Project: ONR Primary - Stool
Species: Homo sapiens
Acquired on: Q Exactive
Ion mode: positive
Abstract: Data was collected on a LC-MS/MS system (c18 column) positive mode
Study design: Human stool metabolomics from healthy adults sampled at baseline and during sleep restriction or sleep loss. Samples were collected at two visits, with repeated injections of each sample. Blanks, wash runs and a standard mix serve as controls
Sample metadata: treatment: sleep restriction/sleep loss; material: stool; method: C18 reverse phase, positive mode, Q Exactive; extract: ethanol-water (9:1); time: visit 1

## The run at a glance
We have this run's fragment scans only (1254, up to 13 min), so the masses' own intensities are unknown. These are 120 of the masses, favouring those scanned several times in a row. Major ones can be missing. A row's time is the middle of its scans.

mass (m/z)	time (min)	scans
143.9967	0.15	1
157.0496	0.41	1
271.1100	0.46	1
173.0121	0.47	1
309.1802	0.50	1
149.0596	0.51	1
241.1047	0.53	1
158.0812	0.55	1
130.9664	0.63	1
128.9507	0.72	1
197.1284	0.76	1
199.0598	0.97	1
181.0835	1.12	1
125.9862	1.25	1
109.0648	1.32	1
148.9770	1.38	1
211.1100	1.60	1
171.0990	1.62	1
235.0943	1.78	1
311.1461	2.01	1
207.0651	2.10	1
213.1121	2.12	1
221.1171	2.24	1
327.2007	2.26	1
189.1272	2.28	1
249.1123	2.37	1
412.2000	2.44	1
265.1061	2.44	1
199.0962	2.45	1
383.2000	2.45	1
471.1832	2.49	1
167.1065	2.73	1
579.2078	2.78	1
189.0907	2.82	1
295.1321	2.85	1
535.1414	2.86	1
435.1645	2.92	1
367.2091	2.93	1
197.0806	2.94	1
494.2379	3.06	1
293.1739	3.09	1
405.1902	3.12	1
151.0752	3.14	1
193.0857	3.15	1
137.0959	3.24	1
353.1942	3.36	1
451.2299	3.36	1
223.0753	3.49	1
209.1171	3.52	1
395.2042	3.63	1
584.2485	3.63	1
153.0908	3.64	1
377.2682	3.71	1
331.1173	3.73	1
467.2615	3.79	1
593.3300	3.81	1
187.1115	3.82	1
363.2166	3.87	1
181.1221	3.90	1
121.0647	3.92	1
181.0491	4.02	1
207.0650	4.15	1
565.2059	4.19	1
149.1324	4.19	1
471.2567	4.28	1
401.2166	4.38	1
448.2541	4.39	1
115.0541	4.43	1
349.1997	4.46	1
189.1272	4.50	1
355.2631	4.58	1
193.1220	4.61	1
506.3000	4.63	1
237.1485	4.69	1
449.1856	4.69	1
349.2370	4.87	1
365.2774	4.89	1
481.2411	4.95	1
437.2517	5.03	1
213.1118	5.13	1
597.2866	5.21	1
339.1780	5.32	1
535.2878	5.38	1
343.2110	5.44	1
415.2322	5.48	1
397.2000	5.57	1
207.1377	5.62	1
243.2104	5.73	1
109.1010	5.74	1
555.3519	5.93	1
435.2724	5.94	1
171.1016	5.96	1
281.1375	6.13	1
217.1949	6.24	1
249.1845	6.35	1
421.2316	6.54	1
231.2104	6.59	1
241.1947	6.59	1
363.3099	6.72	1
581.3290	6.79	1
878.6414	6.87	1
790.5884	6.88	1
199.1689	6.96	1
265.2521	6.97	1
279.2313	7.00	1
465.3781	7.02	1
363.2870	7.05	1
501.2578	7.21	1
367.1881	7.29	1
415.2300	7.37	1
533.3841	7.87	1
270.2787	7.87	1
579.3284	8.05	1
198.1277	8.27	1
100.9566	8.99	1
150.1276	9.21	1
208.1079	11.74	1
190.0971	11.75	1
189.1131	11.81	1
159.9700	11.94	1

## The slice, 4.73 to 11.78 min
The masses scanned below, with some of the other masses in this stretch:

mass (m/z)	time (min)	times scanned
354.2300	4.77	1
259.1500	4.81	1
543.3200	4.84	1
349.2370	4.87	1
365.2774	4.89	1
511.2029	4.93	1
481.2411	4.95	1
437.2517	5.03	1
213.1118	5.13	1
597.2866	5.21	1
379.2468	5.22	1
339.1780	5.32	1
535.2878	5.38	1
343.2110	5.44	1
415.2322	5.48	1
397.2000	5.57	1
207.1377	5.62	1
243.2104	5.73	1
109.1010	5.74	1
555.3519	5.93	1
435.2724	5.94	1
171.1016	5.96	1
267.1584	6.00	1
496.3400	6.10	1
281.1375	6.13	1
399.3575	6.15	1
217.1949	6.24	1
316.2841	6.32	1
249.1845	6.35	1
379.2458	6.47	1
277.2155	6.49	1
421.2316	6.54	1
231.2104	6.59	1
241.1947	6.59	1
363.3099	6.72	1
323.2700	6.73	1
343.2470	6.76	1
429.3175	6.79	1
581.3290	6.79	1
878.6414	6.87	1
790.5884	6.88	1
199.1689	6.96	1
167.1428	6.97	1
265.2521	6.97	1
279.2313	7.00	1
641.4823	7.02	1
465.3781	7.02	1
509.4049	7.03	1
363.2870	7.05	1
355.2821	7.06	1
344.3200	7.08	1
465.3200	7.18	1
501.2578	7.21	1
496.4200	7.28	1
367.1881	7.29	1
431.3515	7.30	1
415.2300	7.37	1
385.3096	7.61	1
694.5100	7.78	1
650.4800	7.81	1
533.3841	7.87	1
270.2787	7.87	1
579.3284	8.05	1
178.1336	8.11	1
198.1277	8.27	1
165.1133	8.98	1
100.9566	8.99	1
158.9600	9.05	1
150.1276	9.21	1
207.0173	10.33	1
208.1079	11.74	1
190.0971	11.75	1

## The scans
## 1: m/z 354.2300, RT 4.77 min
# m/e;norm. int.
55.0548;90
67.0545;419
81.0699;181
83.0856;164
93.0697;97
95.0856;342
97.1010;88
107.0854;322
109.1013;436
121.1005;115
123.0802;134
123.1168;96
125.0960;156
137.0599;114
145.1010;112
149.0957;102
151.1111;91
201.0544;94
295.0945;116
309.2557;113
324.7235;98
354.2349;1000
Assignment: By mass alone: 149.0957 C10H13O+, 145.1010 C11H13+, 137.0599 C8H9O2+, 125.0960 C8H13O+, 123.1168 C9H15+, 123.0802 C8H11O+, 109.1013 C8H13+, 107.0854 C8H11+, 97.1010 C7H13+, 95.0856 C7H11+, 93.0697 C7H9+, 83.0856 C6H11+, 81.0699 C6H9+, 67.0545 C5H7+, 55.0548 C4H7+. Formula candidates: C16H36NO5S+, score 0.08. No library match.

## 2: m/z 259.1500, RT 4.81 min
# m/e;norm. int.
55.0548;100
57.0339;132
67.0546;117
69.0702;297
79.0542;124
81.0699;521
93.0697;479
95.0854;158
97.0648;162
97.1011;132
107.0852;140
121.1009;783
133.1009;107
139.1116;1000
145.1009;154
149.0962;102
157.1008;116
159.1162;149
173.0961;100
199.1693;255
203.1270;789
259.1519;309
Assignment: By mass alone: 159.1162 C12H15+, 157.1008 C12H13+, 145.1009 C11H13+, 133.1009 C10H13+, 121.1009 C9H13+, 107.0852 C8H11+, 97.1011 C7H13+, 95.0854 C7H11+, 93.0697 C7H9+, 81.0699 C6H9+, 79.0542 C6H7+, 69.0702 C5H9+, 67.0546 C5H7+, 57.0339 C3H5O+, 55.0548 C4H7+. Formula: undetermined. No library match.

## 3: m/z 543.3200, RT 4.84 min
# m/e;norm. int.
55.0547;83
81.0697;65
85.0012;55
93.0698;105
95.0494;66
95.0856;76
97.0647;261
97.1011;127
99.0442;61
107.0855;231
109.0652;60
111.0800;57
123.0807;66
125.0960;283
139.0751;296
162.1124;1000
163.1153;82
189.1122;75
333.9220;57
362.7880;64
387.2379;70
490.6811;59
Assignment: By mass alone: 162.1124 C7H16NO3+, 125.0960 C8H13O+, 123.0807 C8H11O+, 111.0800 C7H11O+, 109.0652 C7H9O+, 107.0855 C8H11+, 99.0442 C5H7O2+, 97.1011 C7H13+, 97.0647 C6H9O+, 95.0856 C7H11+, 95.0494 C6H7O+, 93.0698 C7H9+, 81.0697 C6H9+, 55.0547 C4H7+. Formula candidates: C34H43N2O4+, score 0.09; C27H48N2O7P+, score 0.08. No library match.

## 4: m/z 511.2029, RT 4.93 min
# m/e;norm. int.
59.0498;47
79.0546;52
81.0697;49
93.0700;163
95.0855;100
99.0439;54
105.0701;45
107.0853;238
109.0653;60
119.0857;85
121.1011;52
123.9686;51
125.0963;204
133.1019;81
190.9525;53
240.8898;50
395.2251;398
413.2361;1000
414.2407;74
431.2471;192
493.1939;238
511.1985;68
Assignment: Mass differences fit H2O to 493.1939, SO3 to 431.2471. By mass alone: 125.0963 C8H13O+, 121.1011 C9H13+, 119.0857 C9H11+, 109.0653 C7H9O+, 107.0853 C8H11+, 99.0439 C5H7O2+, 95.0855 C7H11+, 93.0700 C7H9+, 79.0546 C6H7+. Formula: undetermined. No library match.

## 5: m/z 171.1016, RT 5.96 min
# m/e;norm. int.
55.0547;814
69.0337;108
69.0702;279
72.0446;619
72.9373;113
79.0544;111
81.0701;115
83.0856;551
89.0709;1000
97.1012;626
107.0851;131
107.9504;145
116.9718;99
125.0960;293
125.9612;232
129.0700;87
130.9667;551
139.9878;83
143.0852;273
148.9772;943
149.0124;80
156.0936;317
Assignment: The ion is C9H15O3+. May be an in-source fragment.

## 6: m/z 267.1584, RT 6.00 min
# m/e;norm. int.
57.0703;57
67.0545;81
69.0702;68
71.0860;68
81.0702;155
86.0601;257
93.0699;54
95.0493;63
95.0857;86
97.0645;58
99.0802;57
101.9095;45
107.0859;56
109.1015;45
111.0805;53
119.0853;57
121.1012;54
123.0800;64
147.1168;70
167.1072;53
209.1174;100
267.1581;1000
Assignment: The ion is C15H23O4+. A better scan would help confirm this. Confidence 0.95.
Peaks:
m/z 57.0703 C4H9+
m/z 67.0545 C5H7+
m/z 69.0702 C5H9+
m/z 71.0860 C5H11+
m/z 81.0702 C6H9+
m/z 93.0699 C7H9+
m/z 95.0493 C6H7O+
m/z 95.0857 C7H11+
m/z 97.0645 C6H9O+
m/z 99.0802 C6H11O+
m/z 107.0859 C8H11+
m/z 109.1015 C8H13+
m/z 111.0805 C7H11O+
m/z 119.0853 C9H11+
m/z 121.1012 C9H13+
m/z 123.0800 C8H11O+
m/z 147.1168 C11H15+
m/z 167.1072 C10H15O2+
m/z 209.1174 C12H17O3+ loss of C3H6O
m/z 267.1581 C15H23O4+ (precursor)

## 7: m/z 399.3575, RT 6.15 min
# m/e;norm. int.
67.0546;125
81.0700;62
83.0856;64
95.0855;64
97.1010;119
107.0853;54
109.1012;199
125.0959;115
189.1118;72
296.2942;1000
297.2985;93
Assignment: [M+H]+ of C23H46N2O3; probably pendecamaine, CCCCCCCCCCCCCCCC(=O)NCCC[N+](C)(C)CC(=O)[O-] or a near isomer. Confidence 0.78.
Peaks:
m/z 67.0546 C5H7+
m/z 81.0700 C6H9+
m/z 83.0856 C6H11+
m/z 95.0855 C7H11+
m/z 97.1010 C7H13+
m/z 107.0853 C8H11+
m/z 109.1012 C8H13+
m/z 125.0959 C8H13O+
m/z 296.2942 C19H38NO+

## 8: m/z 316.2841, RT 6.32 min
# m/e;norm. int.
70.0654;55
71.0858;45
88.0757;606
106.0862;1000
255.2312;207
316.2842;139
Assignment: [M+H]+ of C18H37NO3; probably N,N-bis(2-hydroxyethyl)tetradecanamide, CCCCCCCCCCCCCC(=O)N(CCO)CCO or a near isomer. Confidence 0.73. Class: Fatty Acyls.
Peaks:
m/z 70.0654 C4H8N+
m/z 71.0858 C5H11+
m/z 88.0757 C4H10NO+
m/z 106.0862 C4H12NO2+
m/z 255.2312 C16H31O2+ loss of C2H7NO
m/z 316.2842 C18H38NO3+ (precursor)

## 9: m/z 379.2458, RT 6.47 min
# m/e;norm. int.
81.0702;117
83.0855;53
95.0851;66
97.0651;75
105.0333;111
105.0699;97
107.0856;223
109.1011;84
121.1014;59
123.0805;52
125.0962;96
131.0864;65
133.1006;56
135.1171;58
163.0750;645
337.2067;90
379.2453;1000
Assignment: By mass alone: 135.1171 C10H15+, 133.1006 C10H13+, 125.0962 C8H13O+, 123.0805 C8H11O+, 121.1014 C9H13+, 109.1011 C8H13+, 107.0856 C8H11+, 105.0699 C8H9+, 97.0651 C6H9O+, 95.0851 C7H11+, 83.0855 C6H11+, 81.0702 C6H9+. Formula: undetermined. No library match.

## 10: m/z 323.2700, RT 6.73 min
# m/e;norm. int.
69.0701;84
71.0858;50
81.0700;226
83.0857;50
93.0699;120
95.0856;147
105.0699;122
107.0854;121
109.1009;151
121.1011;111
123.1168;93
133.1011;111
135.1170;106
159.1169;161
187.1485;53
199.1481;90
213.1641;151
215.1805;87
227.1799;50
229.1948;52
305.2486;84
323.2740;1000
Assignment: By mass alone: 159.1169 C12H15+, 135.1170 C10H15+, 133.1011 C10H13+, 123.1168 C9H15+, 121.1011 C9H13+, 109.1009 C8H13+, 107.0854 C8H11+, 105.0699 C8H9+, 95.0856 C7H11+, 93.0699 C7H9+, 83.0857 C6H11+, 81.0700 C6H9+, 71.0858 C5H11+, 69.0701 C5H9+. Formula candidates: C19H35N2O2+, score 0.12. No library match.

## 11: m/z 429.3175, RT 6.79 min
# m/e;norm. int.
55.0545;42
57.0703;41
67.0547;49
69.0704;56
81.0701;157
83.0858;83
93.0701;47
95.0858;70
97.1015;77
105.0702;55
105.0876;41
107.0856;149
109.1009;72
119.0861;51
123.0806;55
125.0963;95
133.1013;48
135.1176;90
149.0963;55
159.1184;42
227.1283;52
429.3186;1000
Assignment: Ion formula probably C22H46NaO6+. A better scan would help confirm this. Confidence 0.72.
Peaks:
m/z 55.0545 C4H7+
m/z 57.0703 C4H9+
m/z 67.0547 C5H7+
m/z 69.0704 C5H9+
m/z 81.0701 C6H9+
m/z 83.0858 C6H11+
m/z 93.0701 C7H9+
m/z 95.0858 C7H11+
m/z 97.1015 C7H13+
m/z 105.0702 C8H9+
m/z 107.0856 C8H11+
m/z 109.1009 C8H13+
m/z 119.0861 C9H11+
m/z 123.0806 C8H11O+
m/z 125.0963 C8H13O+
m/z 133.1013 C10H13+
m/z 135.1176 C10H15+
m/z 149.0963 C10H13O+
m/z 429.3186 C22H46NaO6+ (precursor)

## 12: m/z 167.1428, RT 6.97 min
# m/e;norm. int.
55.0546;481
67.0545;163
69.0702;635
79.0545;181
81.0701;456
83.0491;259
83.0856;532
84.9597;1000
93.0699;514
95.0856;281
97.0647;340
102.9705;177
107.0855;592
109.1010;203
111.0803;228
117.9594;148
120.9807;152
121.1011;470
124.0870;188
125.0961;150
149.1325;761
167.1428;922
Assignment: The ion is C11H19O+. Confidence 1.00.
Peaks:
m/z 55.0546 C4H7+
m/z 67.0545 C5H7+
m/z 69.0702 C5H9+ loss of C6H10O
m/z 79.0545 C6H7+ loss of C5H12O
m/z 81.0701 C6H9+ loss of C5H10O
m/z 83.0491 C5H7O+ loss of C6H12
m/z 83.0856 C6H11+ loss of C5H8O
m/z 93.0699 C7H9+ loss of C4H10O
m/z 95.0856 C7H11+ loss of C4H8O
m/z 97.0647 C6H9O+ loss of C5H10
m/z 107.0855 C8H11+ loss of C3H8O
m/z 109.1010 C8H13+ loss of C3H6O
m/z 111.0803 C7H11O+ loss of C4H8
m/z 121.1011 C9H13+ loss of C2H6O
m/z 125.0961 C8H13O+ loss of C3H6
m/z 149.1325 C11H17+ loss of H2O
m/z 167.1428 C11H19O+ (precursor)

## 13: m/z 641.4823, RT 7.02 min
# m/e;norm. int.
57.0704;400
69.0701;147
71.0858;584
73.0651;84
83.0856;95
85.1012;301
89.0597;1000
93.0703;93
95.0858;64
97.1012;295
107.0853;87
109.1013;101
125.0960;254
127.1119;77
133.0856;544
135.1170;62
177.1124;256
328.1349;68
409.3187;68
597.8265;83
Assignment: C33H69O11+; most likely C33H68O11 as [M+H]+. No structure assigned. Confidence 0.95.
Peaks:
m/z 57.0704 C4H9+
m/z 69.0701 C5H9+
m/z 71.0858 C5H11+
m/z 73.0651 C4H9O+
m/z 83.0856 C6H11+
m/z 85.1012 C6H13+
m/z 89.0597 C4H9O2+
m/z 93.0703 C7H9+
m/z 95.0858 C7H11+
m/z 97.1012 C7H13+
m/z 107.0853 C8H11+
m/z 109.1013 C8H13+
m/z 125.0960 C8H13O+
m/z 127.1119 C8H15O+
m/z 133.0856 C6H13O3+
m/z 135.1170 C10H15+
m/z 177.1124 C8H17O4+

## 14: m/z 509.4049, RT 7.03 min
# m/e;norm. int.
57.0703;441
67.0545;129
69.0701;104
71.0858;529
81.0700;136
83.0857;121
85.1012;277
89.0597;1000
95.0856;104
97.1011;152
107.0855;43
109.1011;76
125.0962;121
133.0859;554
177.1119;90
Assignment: The ion is C27H57O8+. Confidence 1.00.
Peaks:
m/z 57.0703 C4H9+
m/z 67.0545 C5H7+
m/z 69.0701 C5H9+
m/z 71.0858 C5H11+
m/z 81.0700 C6H9+
m/z 83.0857 C6H11+
m/z 85.1012 C6H13+
m/z 95.0856 C7H11+
m/z 97.1011 C7H13+
m/z 107.0855 C8H11+
m/z 109.1011 C8H13+
m/z 125.0962 C8H13O+

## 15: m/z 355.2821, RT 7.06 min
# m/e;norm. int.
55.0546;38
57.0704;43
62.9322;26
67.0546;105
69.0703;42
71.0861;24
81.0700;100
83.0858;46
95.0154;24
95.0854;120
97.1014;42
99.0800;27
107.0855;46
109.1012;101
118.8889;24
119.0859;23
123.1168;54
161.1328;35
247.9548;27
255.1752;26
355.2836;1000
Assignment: The ion is C21H39O4+. Confidence 1.00.
Peaks:
m/z 55.0546 C4H7+
m/z 57.0704 C4H9+
m/z 67.0546 C5H7+
m/z 69.0703 C5H9+
m/z 71.0861 C5H11+
m/z 81.0700 C6H9+
m/z 83.0858 C6H11+
m/z 95.0854 C7H11+
m/z 97.1014 C7H13+
m/z 99.0800 C6H11O+
m/z 107.0855 C8H11+
m/z 109.1012 C8H13+
m/z 119.0859 C9H11+
m/z 123.1168 C9H15+
m/z 161.1328 C12H17+
m/z 355.2836 C21H39O4+ (precursor)

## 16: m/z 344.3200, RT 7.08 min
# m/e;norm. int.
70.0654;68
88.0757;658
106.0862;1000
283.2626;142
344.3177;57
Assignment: By mass alone: 106.0862 C4H12NO2+, 88.0757 C4H10NO+, 70.0654 C4H8N+. Formula: undetermined. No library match.

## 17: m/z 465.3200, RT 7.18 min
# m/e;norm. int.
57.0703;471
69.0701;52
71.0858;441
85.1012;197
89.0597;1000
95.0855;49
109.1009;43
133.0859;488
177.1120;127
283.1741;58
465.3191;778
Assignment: Level 4: C27H45O6+.
Peaks:
m/z 57.0703 C4H9+
m/z 69.0701 C5H9+
m/z 71.0858 C5H11+
m/z 85.1012 C6H13+
m/z 95.0855 C7H11+
m/z 109.1009 C8H13+
m/z 465.3191 C27H45O6+ (precursor)

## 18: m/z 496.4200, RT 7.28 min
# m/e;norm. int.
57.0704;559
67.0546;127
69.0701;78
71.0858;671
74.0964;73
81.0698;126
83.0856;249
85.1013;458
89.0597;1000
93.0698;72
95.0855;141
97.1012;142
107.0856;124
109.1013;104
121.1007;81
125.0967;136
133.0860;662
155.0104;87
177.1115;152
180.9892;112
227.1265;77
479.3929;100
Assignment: C26H58NO7+; most likely C26H54O7 as [M+NH4]+. No structure assigned. Confidence 0.91.
Ranked candidates for C26H54O7 [M+NH4]+:
3,6,9,12,15,18-Hexaoxadotriacontan-1-ol, CCCCCCCCCCCCCCOCCOCCOCCOCCOCCOCCO (59%)
not listed (41%)
Peaks:
m/z 57.0704 C4H9+
m/z 67.0546 C5H7+
m/z 69.0701 C5H9+
m/z 71.0858 C5H11+
m/z 81.0698 C6H9+
m/z 83.0856 C6H11+
m/z 85.1013 C6H13+
m/z 93.0698 C7H9+
m/z 95.0855 C7H11+
m/z 97.1012 C7H13+
m/z 107.0856 C8H11+
m/z 109.1013 C8H13+
m/z 121.1007 C9H13+
m/z 125.0967 C8H13O+
m/z 479.3929 C26H55O7+ loss of NH3

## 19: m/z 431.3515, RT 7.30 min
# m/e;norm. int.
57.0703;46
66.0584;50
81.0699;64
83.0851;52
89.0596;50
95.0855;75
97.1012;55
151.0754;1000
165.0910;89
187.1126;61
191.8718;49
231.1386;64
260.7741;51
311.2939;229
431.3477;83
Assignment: The ion is C28H47O3+. Confidence 0.92.
Peaks:
m/z 57.0703 C4H9+
m/z 81.0699 C6H9+
m/z 83.0851 C6H11+
m/z 95.0855 C7H11+
m/z 97.1012 C7H13+
m/z 151.0754 C9H11O2+
m/z 165.0910 C10H13O2+
m/z 187.1126 C13H15O+
m/z 231.1386 C15H19O2+
m/z 311.2939 C20H39O2+
m/z 431.3477 C28H47O3+ (precursor)

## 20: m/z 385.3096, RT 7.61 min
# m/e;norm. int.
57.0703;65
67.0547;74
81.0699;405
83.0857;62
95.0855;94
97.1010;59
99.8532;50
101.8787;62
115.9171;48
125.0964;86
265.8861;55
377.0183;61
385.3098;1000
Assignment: Ion formula probably C26H41O2+. Confidence 0.83.
Ranked candidates for C26H40O2 [M+H]+:
CC(C)CCCC(C)C1CCC2C3C(=O)C4=CC(=O)CCC4(C)C3CCC12C (16%)
CC=C1C(=O)C2C(CCC3(C)C(C(C)CCC)CCC23)C2(C)CCC(=O)CC12 (6%)
not listed (78%)
Peaks:
m/z 57.0703 C4H9+
m/z 67.0547 C5H7+
m/z 81.0699 C6H9+
m/z 83.0857 C6H11+
m/z 95.0855 C7H11+
m/z 97.1010 C7H13+
m/z 125.0964 C8H13O+
m/z 385.3098 C26H41O2+ (precursor)

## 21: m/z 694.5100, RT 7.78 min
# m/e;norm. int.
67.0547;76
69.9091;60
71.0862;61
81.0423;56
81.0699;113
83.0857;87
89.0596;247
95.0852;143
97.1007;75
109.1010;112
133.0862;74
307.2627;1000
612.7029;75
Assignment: C36H72NO11+; most likely C36H68O11 as [M+NH4]+. No structure assigned. Confidence 0.91.
Ranked candidates for C36H68O11 [M+NH4]+:
CCCCCC=CCC=CCCCCCCCC(=O)OCCOCCOCCOCCOCCOCCOCCOCCOCCO (in silico) (22%)
not listed (78%)
Peaks:
m/z 67.0547 C5H7+
m/z 71.0862 C5H11+
m/z 81.0699 C6H9+
m/z 83.0857 C6H11+
m/z 89.0596 C4H9O2+
m/z 95.0852 C7H11+
m/z 97.1007 C7H13+
m/z 109.1010 C8H13+
m/z 133.0862 C6H13O3+
m/z 307.2627 C20H35O2+

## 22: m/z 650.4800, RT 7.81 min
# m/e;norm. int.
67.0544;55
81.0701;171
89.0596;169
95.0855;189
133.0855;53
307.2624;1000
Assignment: C34H68NO10+; most likely C34H64O10 as [M+NH4]+. No structure assigned. Confidence 0.92. Class: Fatty Acyls.
Ranked candidates for C34H64O10 [M+NH4]+:
CCCCCC=CCC=CCCCCCCCC(=O)OCCOCCOCCOCCOCCOCCOCCOCCO (in silico) (19%)
not listed (81%)
Peaks:
m/z 67.0544 C5H7+
m/z 81.0701 C6H9+
m/z 95.0855 C7H11+
m/z 307.2624 C20H35O2+

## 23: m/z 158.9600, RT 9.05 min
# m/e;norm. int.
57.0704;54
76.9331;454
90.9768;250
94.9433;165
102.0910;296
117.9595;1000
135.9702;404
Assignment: Reads as inorganic or metal-containing ion. Confidence 0.80.

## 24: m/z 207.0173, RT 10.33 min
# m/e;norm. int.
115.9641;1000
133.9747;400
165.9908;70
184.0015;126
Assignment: Reads as inorganic or metal-containing ion. A better scan would help confirm this. Confidence 0.78.

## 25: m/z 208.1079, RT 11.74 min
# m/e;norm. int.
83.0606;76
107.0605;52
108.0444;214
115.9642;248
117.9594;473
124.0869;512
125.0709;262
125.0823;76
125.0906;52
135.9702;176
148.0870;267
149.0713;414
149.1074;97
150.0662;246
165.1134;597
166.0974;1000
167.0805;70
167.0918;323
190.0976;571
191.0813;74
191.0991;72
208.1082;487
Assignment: C10H14N3O2+; most likely C10H13N3O2 as [M+H]+. No structure assigned. Confidence 0.83.
Ranked candidates for C10H13N3O2 [M+H]+:
N-(3-acetamido-5-aminophenyl)acetamide, CC(=O)Nc1cc(N)cc(NC(C)=O)c1 (15%)
N-(4-acetamido-3-aminophenyl)acetamide, CC(=O)Nc1ccc(NC(C)=O)c(N)c1 (7%)
N-(5-acetyl-2,6-dimethylpyrimidin-4-yl)acetamide, CC(=O)Nc1nc(C)nc(C)c1C(C)=O (4%)
N-(3-acetamido-4-aminophenyl)acetamide, CC(=O)Nc1ccc(N)c(NC(C)=O)c1 (3%)
not listed (71%)
Peaks:
m/z 83.0606 C4H7N2+
m/z 107.0605 C6H7N2+
m/z 108.0444 C6H6NO+
m/z 124.0869 C6H10N3+ loss of C4H4O2
m/z 125.0709 C6H9N2O+ loss of C4H5NO
m/z 148.0870 C8H10N3+ loss of C2H4O2
m/z 149.0713 C8H9N2O+ loss of C2H5NO
m/z 149.1074 C9H13N2+ loss of CHNO2
m/z 150.0662 C7H8N3O+ loss of C3H6O
m/z 166.0974 C8H12N3O+ loss of C2H2O
m/z 167.0805 C8H11N2O2+ loss of C2H3N
m/z 190.0976 C10H12N3O+ loss of H2O
m/z 191.0813 C10H11N2O2+ loss of NH3
m/z 208.1082 C10H14N3O2+ (precursor)

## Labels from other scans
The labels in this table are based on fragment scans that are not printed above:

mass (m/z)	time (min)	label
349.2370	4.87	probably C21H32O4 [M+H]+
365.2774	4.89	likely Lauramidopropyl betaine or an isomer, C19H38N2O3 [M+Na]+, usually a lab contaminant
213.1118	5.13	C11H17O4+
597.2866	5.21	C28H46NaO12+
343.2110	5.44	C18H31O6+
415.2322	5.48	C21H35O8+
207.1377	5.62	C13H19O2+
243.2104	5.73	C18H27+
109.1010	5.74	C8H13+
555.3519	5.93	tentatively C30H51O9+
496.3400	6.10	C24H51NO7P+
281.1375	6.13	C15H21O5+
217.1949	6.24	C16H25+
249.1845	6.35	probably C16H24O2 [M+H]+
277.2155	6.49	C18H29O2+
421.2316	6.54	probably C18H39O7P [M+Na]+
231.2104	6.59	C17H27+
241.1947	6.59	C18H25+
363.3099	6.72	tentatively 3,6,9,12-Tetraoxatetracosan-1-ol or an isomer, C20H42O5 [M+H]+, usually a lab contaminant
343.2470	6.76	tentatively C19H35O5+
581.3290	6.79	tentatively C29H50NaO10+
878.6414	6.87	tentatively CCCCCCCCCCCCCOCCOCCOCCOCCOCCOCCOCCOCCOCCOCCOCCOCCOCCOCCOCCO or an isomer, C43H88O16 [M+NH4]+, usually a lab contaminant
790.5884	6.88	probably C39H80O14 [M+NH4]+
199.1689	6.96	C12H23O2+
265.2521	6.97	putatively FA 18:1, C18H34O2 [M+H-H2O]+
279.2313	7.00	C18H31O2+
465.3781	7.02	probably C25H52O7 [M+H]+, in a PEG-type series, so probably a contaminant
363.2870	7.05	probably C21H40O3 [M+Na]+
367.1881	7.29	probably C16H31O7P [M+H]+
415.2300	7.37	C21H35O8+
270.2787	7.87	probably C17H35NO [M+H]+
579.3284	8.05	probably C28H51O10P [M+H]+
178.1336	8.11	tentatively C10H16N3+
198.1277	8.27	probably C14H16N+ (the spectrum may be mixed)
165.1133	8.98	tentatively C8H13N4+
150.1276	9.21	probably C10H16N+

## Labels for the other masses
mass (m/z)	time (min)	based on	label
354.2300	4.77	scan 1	unknown
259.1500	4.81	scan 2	unknown
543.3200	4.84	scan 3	unknown
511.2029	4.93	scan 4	unknown
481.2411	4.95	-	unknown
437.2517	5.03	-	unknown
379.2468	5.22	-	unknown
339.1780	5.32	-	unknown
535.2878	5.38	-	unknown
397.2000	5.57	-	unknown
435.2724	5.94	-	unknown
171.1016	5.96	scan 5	probably C9H15O3+
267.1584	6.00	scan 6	probably C15H23O4+
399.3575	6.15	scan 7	likely pendecamaine or an isomer, C23H46N2O3 [M+H]+, usually a lab contaminant
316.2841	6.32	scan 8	likely N,N-bis(2-hydroxyethyl)tetradecanamide or an isomer, C18H37NO3 [M+H]+, usually a lab contaminant
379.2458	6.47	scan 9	unknown
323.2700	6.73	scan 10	unknown
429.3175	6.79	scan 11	tentatively C22H46NaO6+
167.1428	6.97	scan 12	C11H19O+
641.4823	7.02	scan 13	probably C33H68O11 [M+H]+
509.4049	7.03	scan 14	C27H57O8+, in a PEG-type series, so probably a contaminant
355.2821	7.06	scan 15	C21H39O4+
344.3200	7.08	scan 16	unknown
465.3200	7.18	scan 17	C27H45O6+
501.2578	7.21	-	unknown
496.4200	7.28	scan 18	probably C26H54O7 [M+NH4]+
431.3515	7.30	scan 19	C28H47O3+
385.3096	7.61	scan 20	tentatively C26H41O2+
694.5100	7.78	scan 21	probably C36H68O11 [M+NH4]+
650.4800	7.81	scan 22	probably C34H64O10 [M+NH4]+
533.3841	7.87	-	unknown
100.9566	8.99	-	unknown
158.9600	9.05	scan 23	probably an inorganic or metal-containing ion
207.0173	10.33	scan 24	probably an inorganic or metal-containing ion
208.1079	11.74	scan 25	probably C10H13N3O2 [M+H]+
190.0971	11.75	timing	probably [M+H-H2O]+ of the molecule that gives 208.1079 (C10H13N3O2)

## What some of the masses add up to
- At 11.74 min, 2 masses probably come from one molecule, C10H13N3O2: 208.1079 [M+H]+ and 190.0971 [M+H-H2O]+.